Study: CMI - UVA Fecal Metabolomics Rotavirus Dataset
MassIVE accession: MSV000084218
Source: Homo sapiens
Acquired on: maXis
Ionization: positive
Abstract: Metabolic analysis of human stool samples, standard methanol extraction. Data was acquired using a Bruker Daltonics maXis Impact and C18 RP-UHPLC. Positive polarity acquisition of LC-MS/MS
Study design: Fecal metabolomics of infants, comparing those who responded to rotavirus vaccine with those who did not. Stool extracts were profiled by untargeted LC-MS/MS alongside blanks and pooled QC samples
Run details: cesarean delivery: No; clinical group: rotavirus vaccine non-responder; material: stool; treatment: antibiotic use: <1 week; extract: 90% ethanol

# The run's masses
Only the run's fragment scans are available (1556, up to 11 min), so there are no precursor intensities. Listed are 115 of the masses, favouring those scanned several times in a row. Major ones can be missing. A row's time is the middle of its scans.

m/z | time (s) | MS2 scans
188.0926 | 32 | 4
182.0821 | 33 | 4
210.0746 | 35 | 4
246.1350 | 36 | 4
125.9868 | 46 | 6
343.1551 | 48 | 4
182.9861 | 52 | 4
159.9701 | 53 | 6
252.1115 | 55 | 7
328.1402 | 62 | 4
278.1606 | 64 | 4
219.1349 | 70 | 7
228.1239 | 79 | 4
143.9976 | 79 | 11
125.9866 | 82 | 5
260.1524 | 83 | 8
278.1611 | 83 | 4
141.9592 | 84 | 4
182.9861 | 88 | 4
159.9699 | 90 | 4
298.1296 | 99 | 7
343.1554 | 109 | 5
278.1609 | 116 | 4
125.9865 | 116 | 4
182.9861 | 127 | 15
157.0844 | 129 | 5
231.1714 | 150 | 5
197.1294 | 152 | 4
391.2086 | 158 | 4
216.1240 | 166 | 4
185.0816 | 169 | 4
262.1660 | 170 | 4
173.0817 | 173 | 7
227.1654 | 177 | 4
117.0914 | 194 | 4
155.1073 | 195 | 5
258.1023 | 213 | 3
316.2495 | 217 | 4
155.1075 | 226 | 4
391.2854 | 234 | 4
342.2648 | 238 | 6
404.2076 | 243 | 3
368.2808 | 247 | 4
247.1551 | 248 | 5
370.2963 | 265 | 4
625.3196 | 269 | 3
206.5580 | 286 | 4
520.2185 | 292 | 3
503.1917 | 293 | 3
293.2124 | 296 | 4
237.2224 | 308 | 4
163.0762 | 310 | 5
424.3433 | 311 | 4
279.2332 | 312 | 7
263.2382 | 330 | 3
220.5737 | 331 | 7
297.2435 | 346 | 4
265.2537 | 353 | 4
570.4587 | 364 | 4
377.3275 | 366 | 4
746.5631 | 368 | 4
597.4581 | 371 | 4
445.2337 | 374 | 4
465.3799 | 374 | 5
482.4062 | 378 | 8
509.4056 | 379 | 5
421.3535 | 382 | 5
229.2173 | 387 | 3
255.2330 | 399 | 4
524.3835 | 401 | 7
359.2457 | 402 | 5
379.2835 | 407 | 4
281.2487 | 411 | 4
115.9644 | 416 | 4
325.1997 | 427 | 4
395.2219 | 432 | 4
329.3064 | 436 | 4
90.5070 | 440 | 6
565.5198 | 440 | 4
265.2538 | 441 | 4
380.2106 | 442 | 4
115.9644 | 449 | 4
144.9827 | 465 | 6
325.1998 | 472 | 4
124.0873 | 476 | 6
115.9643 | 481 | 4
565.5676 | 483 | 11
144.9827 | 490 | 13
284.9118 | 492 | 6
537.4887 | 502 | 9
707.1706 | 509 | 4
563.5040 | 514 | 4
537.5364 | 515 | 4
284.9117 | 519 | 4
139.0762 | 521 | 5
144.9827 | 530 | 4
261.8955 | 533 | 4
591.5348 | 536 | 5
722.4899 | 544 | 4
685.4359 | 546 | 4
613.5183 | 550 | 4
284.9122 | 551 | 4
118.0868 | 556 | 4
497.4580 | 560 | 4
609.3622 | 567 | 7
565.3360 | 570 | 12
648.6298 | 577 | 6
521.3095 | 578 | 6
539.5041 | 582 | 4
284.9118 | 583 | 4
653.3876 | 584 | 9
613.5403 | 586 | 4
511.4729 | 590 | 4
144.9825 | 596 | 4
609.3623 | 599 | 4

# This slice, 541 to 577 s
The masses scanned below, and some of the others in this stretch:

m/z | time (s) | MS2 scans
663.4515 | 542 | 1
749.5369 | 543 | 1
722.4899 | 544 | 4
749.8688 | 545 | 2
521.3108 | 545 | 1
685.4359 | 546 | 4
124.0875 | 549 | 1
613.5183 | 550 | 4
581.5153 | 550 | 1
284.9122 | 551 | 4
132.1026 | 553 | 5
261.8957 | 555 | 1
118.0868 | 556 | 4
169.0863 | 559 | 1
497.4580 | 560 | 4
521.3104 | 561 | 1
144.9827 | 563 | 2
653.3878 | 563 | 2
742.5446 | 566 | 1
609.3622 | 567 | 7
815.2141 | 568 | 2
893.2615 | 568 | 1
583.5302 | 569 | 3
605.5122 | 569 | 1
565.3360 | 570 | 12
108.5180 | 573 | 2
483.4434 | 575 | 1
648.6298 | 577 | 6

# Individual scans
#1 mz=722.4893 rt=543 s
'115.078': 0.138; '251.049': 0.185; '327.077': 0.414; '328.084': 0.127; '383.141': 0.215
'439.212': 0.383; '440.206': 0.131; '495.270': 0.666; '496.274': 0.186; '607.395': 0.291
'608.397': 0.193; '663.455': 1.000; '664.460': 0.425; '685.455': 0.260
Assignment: Fragment formulas: 663.455 C42H64O4P+, 383.141 C22H24O4P+. Ion formula probably C44H69NO5P+.

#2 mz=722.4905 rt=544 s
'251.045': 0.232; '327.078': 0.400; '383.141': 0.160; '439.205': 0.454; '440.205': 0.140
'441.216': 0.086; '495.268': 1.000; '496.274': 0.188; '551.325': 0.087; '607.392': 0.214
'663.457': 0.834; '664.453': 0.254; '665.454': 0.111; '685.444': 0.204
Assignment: Fragments: 663.457 C42H64O4P+, 607.392 C38H56O4P+, 439.205 C26H32O4P+, 383.141 C22H24O4P+, 327.078 C18H16O4P+. Ion formula probably C44H69NO5P+.

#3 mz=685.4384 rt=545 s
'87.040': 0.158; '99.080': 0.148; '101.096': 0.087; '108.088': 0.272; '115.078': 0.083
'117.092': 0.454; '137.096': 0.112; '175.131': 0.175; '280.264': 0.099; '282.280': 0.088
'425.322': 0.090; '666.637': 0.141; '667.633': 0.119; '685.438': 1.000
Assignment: The ion is C42H63NaO4P+. This ion alone may not settle the call.

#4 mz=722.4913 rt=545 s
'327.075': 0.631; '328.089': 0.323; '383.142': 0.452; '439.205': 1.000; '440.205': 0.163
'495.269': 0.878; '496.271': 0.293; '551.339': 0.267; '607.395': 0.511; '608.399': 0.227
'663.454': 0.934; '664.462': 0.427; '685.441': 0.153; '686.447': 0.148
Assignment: Ion formula probably C44H69NO5P+.

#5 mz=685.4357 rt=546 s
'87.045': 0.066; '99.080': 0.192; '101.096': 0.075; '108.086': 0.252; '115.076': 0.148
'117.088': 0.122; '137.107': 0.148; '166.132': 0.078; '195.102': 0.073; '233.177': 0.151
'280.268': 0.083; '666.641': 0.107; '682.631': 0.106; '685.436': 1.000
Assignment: Ion formula probably C42H63NaO4P+. This ion alone may not settle the call.

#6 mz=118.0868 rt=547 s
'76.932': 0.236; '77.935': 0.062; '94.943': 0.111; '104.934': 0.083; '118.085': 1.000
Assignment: Likely inorganic or metal-containing ion.

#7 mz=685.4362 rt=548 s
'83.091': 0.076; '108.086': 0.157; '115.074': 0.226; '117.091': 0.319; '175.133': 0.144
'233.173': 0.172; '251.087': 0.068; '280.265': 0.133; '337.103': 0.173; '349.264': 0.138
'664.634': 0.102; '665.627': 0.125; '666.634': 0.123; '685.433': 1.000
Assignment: Ion formula probably C42H63NaO4P+. This ion alone may not settle the call.

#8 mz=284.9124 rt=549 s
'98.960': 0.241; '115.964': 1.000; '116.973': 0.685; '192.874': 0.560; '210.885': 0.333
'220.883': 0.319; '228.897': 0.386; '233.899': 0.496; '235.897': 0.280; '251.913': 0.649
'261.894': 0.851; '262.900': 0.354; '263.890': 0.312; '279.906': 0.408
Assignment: Likely inorganic or metal-containing ion.

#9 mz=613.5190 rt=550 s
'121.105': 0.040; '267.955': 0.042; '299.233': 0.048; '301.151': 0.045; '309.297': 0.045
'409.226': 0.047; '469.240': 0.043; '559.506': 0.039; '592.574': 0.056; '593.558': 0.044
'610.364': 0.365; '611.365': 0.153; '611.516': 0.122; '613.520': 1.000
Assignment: Ion formula probably C38H70NaO4+. This ion alone may not settle the call.

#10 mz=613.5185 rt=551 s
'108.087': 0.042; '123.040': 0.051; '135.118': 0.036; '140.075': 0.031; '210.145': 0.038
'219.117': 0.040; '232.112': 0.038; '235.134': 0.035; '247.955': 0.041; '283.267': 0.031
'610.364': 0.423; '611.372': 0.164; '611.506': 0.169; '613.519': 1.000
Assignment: Ion formula probably C38H70NaO4+. This ion alone may not settle the call.

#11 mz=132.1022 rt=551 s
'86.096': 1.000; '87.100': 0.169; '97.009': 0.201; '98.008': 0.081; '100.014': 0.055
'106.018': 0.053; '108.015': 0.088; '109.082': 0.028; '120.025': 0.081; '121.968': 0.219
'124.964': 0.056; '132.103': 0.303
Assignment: [M+H]+ of C6H13NO2; a weak lead is Leucine, CC(C)CC(N)C(=O)O or something close to it.

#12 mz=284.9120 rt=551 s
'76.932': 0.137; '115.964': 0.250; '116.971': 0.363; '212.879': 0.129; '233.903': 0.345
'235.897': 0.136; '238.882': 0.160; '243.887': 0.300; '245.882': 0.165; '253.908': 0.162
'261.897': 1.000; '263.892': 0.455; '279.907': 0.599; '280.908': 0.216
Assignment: Likely inorganic or metal-containing ion.

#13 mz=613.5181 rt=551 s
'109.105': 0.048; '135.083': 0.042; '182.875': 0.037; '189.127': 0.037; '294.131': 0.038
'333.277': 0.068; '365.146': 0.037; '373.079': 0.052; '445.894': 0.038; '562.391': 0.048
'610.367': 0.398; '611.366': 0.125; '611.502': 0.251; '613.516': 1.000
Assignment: No confident match or formula.

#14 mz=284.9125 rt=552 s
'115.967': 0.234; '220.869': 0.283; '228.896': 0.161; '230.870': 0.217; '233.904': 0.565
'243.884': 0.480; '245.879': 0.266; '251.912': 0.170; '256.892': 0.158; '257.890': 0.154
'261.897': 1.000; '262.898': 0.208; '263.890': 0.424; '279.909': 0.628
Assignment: Likely inorganic or metal-containing ion.

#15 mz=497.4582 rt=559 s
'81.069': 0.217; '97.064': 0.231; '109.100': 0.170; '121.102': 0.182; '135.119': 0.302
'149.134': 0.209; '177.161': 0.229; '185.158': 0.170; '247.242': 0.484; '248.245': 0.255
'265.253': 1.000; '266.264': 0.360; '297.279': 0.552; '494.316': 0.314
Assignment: Assigned ions: 297.279 C19H37O2+, 265.253 C18H33O+, 247.242 C18H31+, 97.064 C6H9O+. Ion formula probably C31H61O4+.

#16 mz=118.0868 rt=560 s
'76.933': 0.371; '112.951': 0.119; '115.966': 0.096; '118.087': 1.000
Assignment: Ion formula probably C5H12NO2+.

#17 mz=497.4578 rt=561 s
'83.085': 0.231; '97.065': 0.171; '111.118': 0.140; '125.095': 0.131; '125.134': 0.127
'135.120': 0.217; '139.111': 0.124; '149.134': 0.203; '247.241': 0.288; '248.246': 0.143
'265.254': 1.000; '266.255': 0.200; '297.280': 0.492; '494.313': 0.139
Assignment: Ion formula probably C31H61O4+. This scan alone may not settle the call.

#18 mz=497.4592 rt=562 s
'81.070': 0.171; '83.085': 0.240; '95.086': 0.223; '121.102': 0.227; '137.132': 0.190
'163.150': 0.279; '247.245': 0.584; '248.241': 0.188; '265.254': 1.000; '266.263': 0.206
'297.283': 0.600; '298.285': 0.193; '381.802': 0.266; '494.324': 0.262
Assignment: Ion formula probably C31H61O4+. This scan alone may not settle the call.

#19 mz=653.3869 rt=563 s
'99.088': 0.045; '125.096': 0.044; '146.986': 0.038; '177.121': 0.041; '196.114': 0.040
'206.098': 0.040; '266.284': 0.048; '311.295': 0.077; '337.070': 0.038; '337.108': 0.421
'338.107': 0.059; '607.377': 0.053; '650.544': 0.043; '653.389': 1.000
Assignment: Small ions: 125.096 C8H13O+.

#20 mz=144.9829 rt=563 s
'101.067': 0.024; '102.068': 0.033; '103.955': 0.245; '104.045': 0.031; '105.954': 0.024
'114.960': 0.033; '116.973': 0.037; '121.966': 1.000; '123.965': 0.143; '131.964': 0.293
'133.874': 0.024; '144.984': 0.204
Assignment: Likely inorganic or metal-containing ion.

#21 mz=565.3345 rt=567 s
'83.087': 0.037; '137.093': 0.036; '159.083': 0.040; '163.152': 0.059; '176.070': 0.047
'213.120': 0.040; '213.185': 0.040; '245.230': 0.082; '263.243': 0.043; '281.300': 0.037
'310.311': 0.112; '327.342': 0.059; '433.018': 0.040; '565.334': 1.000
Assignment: Not annotated.

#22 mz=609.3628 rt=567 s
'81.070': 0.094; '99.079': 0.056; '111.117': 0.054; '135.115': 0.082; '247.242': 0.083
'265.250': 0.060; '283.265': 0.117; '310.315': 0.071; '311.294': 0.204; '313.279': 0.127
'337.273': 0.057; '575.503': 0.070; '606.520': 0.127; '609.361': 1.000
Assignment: Small ions: 111.117 C8H15+, 81.070 C6H9+.

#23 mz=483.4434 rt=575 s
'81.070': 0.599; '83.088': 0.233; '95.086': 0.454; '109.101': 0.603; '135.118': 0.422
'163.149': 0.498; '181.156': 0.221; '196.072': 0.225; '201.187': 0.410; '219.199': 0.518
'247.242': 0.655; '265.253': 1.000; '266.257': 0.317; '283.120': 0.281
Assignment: Ion formula probably C30H59O4+. This scan alone may not settle the call.

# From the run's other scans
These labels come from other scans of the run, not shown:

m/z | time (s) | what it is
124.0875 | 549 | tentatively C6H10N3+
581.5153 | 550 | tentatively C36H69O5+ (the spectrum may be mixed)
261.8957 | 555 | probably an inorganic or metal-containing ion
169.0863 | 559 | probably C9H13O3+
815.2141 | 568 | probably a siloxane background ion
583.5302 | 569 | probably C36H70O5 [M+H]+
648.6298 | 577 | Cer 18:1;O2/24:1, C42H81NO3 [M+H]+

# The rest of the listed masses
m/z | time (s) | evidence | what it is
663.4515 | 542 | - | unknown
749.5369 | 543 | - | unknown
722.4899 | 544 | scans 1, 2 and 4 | tentatively C44H69NO5P+
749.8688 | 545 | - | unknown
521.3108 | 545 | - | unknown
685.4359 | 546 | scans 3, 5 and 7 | probably C42H63NaO4P+
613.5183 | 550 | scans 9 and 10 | tentatively C38H70NaO4+
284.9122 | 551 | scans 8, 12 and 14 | probably an inorganic or metal-containing ion
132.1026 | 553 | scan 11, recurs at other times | tentatively Leucine or an isomer, C6H13NO2 [M+H]+ (perhaps background, or a peak's tail)
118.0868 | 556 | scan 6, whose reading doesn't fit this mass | unknown
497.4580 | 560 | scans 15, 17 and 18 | tentatively C31H61O4+
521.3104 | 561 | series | likely a PEG-type polymer or detergent, in a series with steps of C2H4O
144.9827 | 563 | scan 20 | probably an inorganic or metal-containing ion
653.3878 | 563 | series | likely a PEG-type polymer or detergent, in a series with steps of C2H4O
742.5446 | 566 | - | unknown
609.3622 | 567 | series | likely a PEG-type polymer or detergent, in a series with steps of C2H4O
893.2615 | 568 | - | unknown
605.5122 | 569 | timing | probably [M+Na]+ of the molecule that gives 583.5302 (C36H70O5)
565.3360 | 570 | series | likely a PEG-type polymer or detergent, in a series with steps of C2H4O
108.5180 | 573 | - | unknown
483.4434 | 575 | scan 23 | tentatively C30H59O4+

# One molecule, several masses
- At 569 s, 2 masses probably come from one molecule, C36H70O5: 583.5302 [M+H]+ and 605.5122 [M+Na]+.